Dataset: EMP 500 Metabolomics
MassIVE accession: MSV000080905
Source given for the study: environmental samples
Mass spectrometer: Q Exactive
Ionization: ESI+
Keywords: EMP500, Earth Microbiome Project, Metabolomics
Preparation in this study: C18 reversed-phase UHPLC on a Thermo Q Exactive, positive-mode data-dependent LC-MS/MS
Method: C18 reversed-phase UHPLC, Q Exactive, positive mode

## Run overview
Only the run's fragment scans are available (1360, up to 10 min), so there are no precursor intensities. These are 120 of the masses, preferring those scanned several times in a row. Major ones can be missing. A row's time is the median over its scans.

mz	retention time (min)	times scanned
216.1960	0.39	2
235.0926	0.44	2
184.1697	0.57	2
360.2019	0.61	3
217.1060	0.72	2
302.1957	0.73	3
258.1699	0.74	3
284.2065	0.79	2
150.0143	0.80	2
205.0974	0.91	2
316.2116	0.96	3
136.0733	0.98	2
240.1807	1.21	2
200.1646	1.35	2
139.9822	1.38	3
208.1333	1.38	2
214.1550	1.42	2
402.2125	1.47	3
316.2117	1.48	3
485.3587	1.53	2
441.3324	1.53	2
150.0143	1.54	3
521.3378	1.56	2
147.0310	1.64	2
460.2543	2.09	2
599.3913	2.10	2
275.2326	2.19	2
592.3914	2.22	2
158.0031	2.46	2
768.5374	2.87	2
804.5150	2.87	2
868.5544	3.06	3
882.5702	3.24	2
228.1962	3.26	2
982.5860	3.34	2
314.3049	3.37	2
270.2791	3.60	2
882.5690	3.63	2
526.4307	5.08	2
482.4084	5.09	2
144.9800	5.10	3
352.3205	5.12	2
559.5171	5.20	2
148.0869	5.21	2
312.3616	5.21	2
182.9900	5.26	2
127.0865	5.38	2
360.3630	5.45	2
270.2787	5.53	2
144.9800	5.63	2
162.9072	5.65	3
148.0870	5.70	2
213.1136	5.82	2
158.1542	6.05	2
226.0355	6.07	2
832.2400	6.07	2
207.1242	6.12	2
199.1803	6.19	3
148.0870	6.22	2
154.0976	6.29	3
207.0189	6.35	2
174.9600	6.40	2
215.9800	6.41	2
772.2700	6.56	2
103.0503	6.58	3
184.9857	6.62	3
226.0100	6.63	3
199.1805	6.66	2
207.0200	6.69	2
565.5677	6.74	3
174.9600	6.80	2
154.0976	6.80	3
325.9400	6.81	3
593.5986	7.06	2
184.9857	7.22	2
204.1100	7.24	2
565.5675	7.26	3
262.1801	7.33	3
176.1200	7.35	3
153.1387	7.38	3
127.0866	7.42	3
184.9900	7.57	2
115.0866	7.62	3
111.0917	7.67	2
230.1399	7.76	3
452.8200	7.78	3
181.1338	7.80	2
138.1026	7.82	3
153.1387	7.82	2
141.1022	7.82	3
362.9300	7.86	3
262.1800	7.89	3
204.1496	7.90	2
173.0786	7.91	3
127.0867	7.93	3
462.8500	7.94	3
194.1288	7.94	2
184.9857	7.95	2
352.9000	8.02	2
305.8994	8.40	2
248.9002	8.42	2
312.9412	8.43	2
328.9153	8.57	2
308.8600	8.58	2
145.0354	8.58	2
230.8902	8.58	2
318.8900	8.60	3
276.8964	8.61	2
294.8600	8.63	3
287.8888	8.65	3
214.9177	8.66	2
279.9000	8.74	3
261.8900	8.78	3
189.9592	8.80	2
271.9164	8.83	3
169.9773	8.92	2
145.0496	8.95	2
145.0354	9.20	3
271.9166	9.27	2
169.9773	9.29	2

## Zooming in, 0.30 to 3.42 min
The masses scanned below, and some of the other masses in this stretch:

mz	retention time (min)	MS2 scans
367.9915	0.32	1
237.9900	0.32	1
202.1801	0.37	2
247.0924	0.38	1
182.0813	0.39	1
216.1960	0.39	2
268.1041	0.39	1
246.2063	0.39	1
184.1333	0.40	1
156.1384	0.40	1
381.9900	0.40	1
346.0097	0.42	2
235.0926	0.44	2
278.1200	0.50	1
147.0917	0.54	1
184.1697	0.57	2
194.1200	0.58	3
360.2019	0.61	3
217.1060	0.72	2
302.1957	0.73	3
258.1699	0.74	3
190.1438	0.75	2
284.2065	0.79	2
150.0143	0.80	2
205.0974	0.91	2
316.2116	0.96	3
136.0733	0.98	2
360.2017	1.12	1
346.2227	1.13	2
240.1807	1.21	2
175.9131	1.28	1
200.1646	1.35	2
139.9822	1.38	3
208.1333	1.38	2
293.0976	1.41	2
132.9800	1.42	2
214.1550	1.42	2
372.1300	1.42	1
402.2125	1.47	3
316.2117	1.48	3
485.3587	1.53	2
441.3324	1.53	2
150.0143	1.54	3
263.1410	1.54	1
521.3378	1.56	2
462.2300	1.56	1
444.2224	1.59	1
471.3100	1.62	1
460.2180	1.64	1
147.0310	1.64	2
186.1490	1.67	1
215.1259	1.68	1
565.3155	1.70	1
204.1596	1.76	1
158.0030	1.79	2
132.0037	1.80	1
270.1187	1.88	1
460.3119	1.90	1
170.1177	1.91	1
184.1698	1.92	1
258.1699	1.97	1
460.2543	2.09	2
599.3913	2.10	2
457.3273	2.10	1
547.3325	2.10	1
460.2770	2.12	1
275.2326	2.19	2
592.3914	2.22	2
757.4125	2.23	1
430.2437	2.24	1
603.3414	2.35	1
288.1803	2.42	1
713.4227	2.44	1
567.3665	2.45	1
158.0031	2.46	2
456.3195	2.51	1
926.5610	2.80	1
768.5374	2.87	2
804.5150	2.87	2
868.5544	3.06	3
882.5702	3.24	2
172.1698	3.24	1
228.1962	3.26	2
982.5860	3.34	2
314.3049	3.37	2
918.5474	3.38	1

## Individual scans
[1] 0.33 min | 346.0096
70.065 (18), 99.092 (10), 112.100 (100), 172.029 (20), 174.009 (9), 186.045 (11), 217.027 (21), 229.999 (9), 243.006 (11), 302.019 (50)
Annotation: Mass differences fit CO2 to 302.019. Fragments with one fitting formula: 99.092 C5H11N2+, 70.065 C4H8N+.

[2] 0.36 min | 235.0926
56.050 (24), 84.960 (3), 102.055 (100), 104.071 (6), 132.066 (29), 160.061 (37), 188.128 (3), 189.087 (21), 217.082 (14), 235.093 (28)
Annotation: [M+H]+ of C8H14N2O6, probably Ethylenediaminetriacetic acid, O=C(O)CNCCN(CC(=O)O)CC(=O)O. Class: Carboxylic acids and derivatives.
Peak assignments:
56.050 C3H6N+
102.055 C4H8NO2+
104.071 C4H10NO2+
132.066 C5H10NO3+
160.061 C6H10NO4+ (C2H5NO2 lost)
189.087 C7H13N2O4+ (CH2O2 lost)
217.082 C8H13N2O5+ (H2O lost)
235.093 precursor
Structure candidates for C8H14N2O6 [M+H]+, most likely first:
Ethylenediaminetriacetic acid, O=C(O)CNCCN(CC(=O)O)CC(=O)O: 0.71
none of these: 0.29

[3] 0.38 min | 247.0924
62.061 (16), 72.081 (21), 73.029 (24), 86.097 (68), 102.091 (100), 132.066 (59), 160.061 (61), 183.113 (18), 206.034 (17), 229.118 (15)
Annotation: C9H15N2O6+; most likely C9H14N2O6 as [M+H]+. No structure assigned. Class: Carboxylic acids and derivatives.
Peak assignments:
62.061 C2H8NO+
72.081 C4H10N+
73.029 C3H5O2+
86.097 C5H12N+
102.091 C5H12NO+
132.066 C5H10NO3+
160.061 C6H10NO4+ (C3H5NO2 lost)
Structure candidates, most likely first:
NC(CC(=O)O)C(=O)N1CC(O)CC1C(=O)O as [M+H]+: 0.37
2-(3-acetamidopropanoylamino)butanedioic acid, CC(=O)NCCC(=O)NC(CC(=O)O)C(=O)O as [M+H]+: 0.04
O=C(O)CN(CO)CCN(CC(=O)O)CC(=O)O as [M+H-H2O]+: 0.03
none of these: 0.56

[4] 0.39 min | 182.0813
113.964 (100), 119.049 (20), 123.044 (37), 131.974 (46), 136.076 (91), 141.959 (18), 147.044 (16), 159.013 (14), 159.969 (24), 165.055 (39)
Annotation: The ion is C9H12NO3+. Class: Carboxylic acids and derivatives.
Peak assignments:
119.049 C8H7O+ (CH5NO2 lost)
123.044 C7H7O2+ (C2H5NO lost)
136.076 C8H10NO+ (CH2O2 lost)
147.044 C9H7O2+ (H2O + NH3 lost)
165.055 C9H9O3+ (NH3 lost)

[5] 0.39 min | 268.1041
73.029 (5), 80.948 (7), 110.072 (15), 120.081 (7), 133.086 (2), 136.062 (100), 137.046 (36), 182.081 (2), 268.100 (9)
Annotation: [M+H]+ of C10H13N5O4, probably Adenosine, Nc1ncnc2c1ncn2C1OC(CO)C(O)C1O. Class: Purine nucleosides.
Peak assignments:
73.029 C3H5O2+
110.072 C5H8N3+
120.081 C8H10N+
136.062 C5H6N5+ protonated adenine
137.046 C5H5N4O+
Structure candidates for C10H13N5O4 [M+H]+, most likely first:
Adenosine, Nc1ncnc2c1ncn2C1OC(CO)C(O)C1O: 0.76
none of these: 0.24

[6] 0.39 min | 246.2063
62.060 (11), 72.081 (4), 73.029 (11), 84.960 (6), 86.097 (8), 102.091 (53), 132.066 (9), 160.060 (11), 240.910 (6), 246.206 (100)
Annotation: C13H28NO3+; most likely C13H27NO3 as [M+H]+. No structure assigned.
Peak assignments:
62.060 C2H8NO+
72.081 C4H10N+
73.029 C3H5O2+
86.097 C5H12N+
102.091 C5H12NO+
132.066 C5H10NO3+
246.206 precursor

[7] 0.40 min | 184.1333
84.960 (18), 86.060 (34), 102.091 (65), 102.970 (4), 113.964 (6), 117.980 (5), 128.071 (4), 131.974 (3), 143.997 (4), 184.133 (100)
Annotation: C10H18NO2+; most likely C10H17NO2 as [M+H]+. No structure assigned.
Peak assignments:
86.060 C4H8NO+ (C6H10O lost)
102.091 C5H12NO+ (C5H6O lost)
128.071 C6H10NO2+ (C4H8 lost)
184.133 precursor

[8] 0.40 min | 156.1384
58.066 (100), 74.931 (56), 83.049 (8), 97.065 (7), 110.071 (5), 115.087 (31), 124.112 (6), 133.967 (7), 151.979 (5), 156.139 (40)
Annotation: [M+H]+ of C9H17NO; best candidate, uncertain: Triacetonamine, CC1(C)CC(=O)CC(C)(C)N1.
Peak assignments:
58.066 C3H8N+ (C6H10O lost)
83.049 C5H7O+ (C4H11N lost)
97.065 C6H9O+ (C3H9N lost)
124.112 C8H14N+ (CH4O lost)
156.139 precursor
Structure candidates for C9H17NO [M+H]+, most likely first:
Triacetonamine, CC1(C)CC(=O)CC(C)(C)N1: 0.64
2,2,6,6-tetramethylpiperidin-3-one, CC1(C)CCC(=O)C(C)(C)N1: 0.03
none of these: 0.33

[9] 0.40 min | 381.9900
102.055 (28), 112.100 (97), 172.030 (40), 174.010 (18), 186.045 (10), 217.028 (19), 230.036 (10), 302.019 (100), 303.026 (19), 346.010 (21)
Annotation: Reads as iron adduct ion (FeC13H12NO9+).

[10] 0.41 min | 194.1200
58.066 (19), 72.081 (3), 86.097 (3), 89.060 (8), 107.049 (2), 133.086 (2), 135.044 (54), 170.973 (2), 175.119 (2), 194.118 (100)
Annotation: C11H16NO2+; most likely C11H15NO2 as [M+H]+. No structure assigned.
Peak assignments:
58.066 C3H8N+
72.081 C4H10N+
86.097 C5H12N+
107.049 C7H7O+ (C4H9NO lost)
135.044 C8H7O2+ (C3H9N lost)
194.118 precursor
Structure candidates for C11H15NO2 [M+H]+, most likely first:
Butyl 4-aminobenzoate, CCCCOC(=O)c1ccc(N)cc1: 0.20
pentyl pyridine-4-carboxylate, CCCCCOC(=O)c1ccncc1: 0.04
none of these: 0.76

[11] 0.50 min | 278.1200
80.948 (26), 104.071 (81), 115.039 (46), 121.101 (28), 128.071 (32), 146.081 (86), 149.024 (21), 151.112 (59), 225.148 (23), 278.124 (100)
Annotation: Fragments with one fitting formula: 128.071 C6H10NO2+, 121.101 C9H13+, 104.071 C4H10NO2+.

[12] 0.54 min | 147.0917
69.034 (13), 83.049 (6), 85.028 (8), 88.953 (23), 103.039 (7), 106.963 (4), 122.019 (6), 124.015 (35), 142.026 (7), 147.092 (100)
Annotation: Not annotated.

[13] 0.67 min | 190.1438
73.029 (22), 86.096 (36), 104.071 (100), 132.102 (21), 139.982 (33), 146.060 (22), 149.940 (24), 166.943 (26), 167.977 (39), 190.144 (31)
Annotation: Best ion formula, uncertain: C9H20NO3+. Some main peaks are unassigned, so the spectrum may be mixed.

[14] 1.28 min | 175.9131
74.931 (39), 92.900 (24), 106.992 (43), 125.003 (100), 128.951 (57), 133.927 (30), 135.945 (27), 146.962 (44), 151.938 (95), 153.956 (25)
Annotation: Reads as inorganic or metal-containing ion.

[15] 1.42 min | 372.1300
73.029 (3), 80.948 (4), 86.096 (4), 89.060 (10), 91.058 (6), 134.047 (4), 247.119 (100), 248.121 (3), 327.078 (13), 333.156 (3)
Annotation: Fragments with one fitting formula: 89.060 C4H9O2+.

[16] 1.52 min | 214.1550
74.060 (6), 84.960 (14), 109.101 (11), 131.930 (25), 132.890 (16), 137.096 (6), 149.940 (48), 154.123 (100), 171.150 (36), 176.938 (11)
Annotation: Best ion formula, uncertain: C10H20N3O2+.
Peak assignments:
74.060 C3H8NO+
109.101 C8H13+
137.096 C9H13O+ (CH7N3O lost)
154.123 C9H16NO+ (CH4N2O lost)
171.150 C9H19N2O+ (HNCO lost)
Structure candidates for C10H19N3O2 [M+H]+, most likely first:
2-[1-(aminomethyl)cyclohexyl]-N-carbamoylacetamide, NCC1(CC(=O)NC(N)=O)CCCCC1: 0.11
6-[(4S,5R)-5-methyl-2-oxoimidazolidin-4-yl]hexanamide, CC1NC(=O)NC1CCCCCC(N)=O: 0.07
none of these: 0.82

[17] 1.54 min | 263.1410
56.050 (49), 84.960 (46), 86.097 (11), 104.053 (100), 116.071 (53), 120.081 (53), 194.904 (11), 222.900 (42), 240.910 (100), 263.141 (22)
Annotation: C11H23N2O3S+; most likely C11H22N2O3S as [M+H]+. No structure assigned. This scan alone may not settle the call.
Peak assignments:
56.050 C3H6N+
86.097 C5H12N+
104.053 C4H10NS+
116.071 C5H10NO2+
120.081 C8H10N+
263.141 precursor

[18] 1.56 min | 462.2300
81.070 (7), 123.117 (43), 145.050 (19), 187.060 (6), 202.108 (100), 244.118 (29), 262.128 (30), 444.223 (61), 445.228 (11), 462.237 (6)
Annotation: C21H36NO10+; most likely C21H35NO10 as [M+H]+. No structure assigned.
Peak assignments:
81.070 C6H9+
123.117 C9H15+
145.050 C6H9O4+
187.060 C8H11O5+
202.108 C9H16NO4+
244.118 C11H18NO5+
262.128 C11H20NO6+
444.223 C21H34NO9+ (H2O lost)
462.237 precursor

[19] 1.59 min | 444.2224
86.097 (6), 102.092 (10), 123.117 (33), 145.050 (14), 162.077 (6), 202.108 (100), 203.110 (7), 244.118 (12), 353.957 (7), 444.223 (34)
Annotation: Ranked ion formulas (unconfirmed): C21H34NO9+, score 0.71. If C21H34NO9+: peaks explained: 244.118 C11H18NO5+, 202.108 C9H16NO4+, 162.077 C6H12NO4+, 145.050 C6H9O4+, 123.117 C9H15+.

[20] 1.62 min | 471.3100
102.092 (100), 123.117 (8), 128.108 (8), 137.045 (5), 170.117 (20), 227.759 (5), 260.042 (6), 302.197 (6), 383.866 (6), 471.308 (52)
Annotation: Fragments with one fitting formula: 128.108 C7H14NO+, 123.117 C9H15+, 102.092 C5H12NO+.

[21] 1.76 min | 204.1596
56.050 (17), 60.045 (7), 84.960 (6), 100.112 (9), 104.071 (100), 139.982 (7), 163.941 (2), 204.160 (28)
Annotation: C10H22NO3+; most likely C10H21NO3 as [M+H]+. No structure assigned.
Peak assignments:
56.050 C3H6N+
60.045 C2H6NO+
100.112 C6H14N+
104.071 C4H10NO2+
204.160 precursor

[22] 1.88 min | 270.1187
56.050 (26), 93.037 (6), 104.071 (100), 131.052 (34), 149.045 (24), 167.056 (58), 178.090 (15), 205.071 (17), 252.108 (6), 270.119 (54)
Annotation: Fragments with one fitting formula: 104.071 C4H10NO2+, 56.050 C3H6N+.

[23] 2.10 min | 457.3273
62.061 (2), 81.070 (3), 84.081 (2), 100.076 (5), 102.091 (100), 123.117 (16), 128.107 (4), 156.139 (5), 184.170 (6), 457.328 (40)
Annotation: Best ion formula, uncertain: C24H45N2O6+.
Peak assignments:
100.076 C5H10NO+
102.091 C5H12NO+
123.117 C9H15+
128.107 C7H14NO+
156.139 C9H18NO+
184.170 C11H22NO+
457.328 precursor

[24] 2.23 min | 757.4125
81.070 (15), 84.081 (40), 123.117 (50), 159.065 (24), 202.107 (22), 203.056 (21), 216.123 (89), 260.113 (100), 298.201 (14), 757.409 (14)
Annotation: Fragments with one fitting formula: 123.117 C9H15+, 84.081 C5H10N+, 81.070 C6H9+. Ranked ion formulas (unconfirmed): C37H61N2O14+, score 0.11.

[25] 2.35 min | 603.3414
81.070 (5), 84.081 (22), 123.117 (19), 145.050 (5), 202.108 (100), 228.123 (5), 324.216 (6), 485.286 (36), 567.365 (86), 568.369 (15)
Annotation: Mass differences fit HCl to 567.365. Fragments with one fitting formula: 123.117 C9H15+, 84.081 C5H10N+.

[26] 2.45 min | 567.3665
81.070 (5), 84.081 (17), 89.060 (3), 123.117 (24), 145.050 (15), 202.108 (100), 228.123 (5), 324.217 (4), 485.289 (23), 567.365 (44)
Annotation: C30H51N2O8+; most likely C30H50N2O8 as [M+H]+. No structure assigned.
Peak assignments:
81.070 C6H9+
84.081 C5H10N+
123.117 C9H15+
145.050 C6H9O4+
202.108 C9H16NO4+
228.123 C11H18NO4+
485.289 C29H41O6+
567.365 precursor

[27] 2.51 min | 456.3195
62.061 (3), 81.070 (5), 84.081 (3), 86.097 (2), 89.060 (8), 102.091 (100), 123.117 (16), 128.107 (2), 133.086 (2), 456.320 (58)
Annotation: Fragments with one fitting formula: 123.117 C9H15+, 89.060 C4H9O2+, 81.070 C6H9+.

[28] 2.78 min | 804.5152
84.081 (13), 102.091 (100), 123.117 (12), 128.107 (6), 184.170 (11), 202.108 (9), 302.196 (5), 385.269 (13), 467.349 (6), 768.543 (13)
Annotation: Fragments with one fitting formula: 128.107 C7H14NO+, 123.117 C9H15+, 84.081 C5H10N+.

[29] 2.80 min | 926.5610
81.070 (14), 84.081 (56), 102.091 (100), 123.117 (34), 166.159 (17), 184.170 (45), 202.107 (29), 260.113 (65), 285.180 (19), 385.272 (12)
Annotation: Fragments with one fitting formula: 166.159 C11H20N+, 123.117 C9H15+, 84.081 C5H10N+, 81.070 C6H9+.

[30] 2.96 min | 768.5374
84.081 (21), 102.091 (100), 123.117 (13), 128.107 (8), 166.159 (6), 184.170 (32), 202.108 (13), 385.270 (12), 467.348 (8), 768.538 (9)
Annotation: Fragments with one fitting formula: 166.159 C11H20N+, 123.117 C9H15+, 84.081 C5H10N+.

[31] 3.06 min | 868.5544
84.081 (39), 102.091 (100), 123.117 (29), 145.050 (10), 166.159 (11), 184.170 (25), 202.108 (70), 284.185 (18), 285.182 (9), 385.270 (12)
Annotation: Fragments with one fitting formula: 166.159 C11H20N+, 123.117 C9H15+, 84.081 C5H10N+.

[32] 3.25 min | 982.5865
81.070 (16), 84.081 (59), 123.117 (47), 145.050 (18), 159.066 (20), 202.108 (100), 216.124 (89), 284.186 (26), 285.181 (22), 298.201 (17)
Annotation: Fragments with one fitting formula: 123.117 C9H15+, 84.081 C5H10N+, 81.070 C6H9+.

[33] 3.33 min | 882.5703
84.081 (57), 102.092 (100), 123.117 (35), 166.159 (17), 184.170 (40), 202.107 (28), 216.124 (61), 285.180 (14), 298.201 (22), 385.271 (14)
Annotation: Fragments with one fitting formula: 166.159 C11H20N+, 123.117 C9H15+, 102.092 C5H12NO+, 84.081 C5H10N+.

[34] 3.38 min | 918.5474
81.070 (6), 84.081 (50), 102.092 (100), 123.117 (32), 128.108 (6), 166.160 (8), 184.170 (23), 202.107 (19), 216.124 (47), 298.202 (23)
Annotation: Fragments with one fitting formula: 166.160 C11H20N+, 128.108 C7H14NO+, 123.117 C9H15+, 102.092 C5H12NO+, 84.081 C5H10N+, 81.070 C6H9+.

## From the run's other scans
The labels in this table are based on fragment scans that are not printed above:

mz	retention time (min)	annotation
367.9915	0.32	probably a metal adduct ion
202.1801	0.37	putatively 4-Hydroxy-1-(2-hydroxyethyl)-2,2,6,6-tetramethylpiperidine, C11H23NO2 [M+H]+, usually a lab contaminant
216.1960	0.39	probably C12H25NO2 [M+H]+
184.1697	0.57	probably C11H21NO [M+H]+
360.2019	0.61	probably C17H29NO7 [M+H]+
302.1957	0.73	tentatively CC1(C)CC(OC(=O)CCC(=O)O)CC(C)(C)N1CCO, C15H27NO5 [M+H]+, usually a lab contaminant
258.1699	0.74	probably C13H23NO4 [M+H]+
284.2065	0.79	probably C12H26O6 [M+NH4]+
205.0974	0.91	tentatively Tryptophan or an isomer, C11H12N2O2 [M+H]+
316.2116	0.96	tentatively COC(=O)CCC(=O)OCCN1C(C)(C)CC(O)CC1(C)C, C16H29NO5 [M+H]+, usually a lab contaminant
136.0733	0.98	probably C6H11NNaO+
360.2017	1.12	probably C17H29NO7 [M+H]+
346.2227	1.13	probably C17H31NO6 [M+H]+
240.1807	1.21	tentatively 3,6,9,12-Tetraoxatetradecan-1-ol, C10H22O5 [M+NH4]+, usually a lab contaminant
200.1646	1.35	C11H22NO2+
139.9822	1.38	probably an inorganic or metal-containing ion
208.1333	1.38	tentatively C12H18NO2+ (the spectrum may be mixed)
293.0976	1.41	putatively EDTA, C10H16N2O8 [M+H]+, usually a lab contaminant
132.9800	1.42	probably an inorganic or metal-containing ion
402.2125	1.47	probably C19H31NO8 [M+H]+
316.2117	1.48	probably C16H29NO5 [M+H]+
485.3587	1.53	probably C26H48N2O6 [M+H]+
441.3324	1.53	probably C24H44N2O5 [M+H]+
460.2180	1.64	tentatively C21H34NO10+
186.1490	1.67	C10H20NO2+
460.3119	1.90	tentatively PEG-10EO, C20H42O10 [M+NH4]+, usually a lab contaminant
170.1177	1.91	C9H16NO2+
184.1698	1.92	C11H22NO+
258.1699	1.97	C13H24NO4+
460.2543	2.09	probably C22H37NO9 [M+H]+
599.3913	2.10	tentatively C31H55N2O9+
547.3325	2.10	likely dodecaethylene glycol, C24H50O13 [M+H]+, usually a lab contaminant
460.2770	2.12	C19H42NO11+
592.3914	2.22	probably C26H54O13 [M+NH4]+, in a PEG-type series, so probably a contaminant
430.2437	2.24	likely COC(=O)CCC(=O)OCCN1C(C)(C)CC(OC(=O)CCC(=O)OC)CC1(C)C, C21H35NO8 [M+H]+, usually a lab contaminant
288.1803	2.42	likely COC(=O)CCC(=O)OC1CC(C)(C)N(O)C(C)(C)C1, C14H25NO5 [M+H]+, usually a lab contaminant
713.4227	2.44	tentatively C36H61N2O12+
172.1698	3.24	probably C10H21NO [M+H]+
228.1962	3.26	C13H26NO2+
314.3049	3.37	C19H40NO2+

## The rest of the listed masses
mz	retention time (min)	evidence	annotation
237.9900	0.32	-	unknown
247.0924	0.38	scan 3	probably C9H14N2O6 [M+H]+
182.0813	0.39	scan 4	C9H12NO3+
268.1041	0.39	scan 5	likely Adenosine, C10H13N5O4 [M+H]+
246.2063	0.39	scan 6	probably C13H27NO3 [M+H]+
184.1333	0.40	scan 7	probably C10H17NO2 [M+H]+
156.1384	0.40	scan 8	tentatively Triacetonamine, C9H17NO [M+H]+, usually a lab contaminant
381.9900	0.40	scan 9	probably an iron adduct ion
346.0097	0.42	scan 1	unknown
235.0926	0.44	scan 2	likely Ethylenediaminetriacetic acid, C8H14N2O6 [M+H]+
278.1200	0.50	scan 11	unknown
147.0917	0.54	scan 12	unknown
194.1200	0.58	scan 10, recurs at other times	probably C11H15NO2 [M+H]+ (perhaps background, or a peak's tail)
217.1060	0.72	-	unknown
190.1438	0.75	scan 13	tentatively C9H20NO3+ (the spectrum may be mixed)
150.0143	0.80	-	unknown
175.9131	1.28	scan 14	probably an inorganic or metal-containing ion
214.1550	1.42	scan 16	tentatively C10H20N3O2+
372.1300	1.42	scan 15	unknown
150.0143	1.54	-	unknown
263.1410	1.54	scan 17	probably C11H22N2O3S [M+H]+
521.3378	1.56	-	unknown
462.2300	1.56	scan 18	probably C21H35NO10 [M+H]+
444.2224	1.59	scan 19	unknown
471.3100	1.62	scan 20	unknown
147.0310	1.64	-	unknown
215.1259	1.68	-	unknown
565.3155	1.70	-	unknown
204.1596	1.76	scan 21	probably C10H21NO3 [M+H]+
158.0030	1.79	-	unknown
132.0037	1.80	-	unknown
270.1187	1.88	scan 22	unknown
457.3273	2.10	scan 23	tentatively C24H45N2O6+
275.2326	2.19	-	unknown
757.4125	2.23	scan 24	unknown
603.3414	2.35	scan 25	unknown
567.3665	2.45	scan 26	probably C30H50N2O8 [M+H]+
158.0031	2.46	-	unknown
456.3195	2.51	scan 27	unknown
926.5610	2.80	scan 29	unknown
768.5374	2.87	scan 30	unknown
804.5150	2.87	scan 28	unknown
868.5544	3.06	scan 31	unknown
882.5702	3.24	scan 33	unknown
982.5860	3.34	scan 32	unknown
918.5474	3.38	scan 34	unknown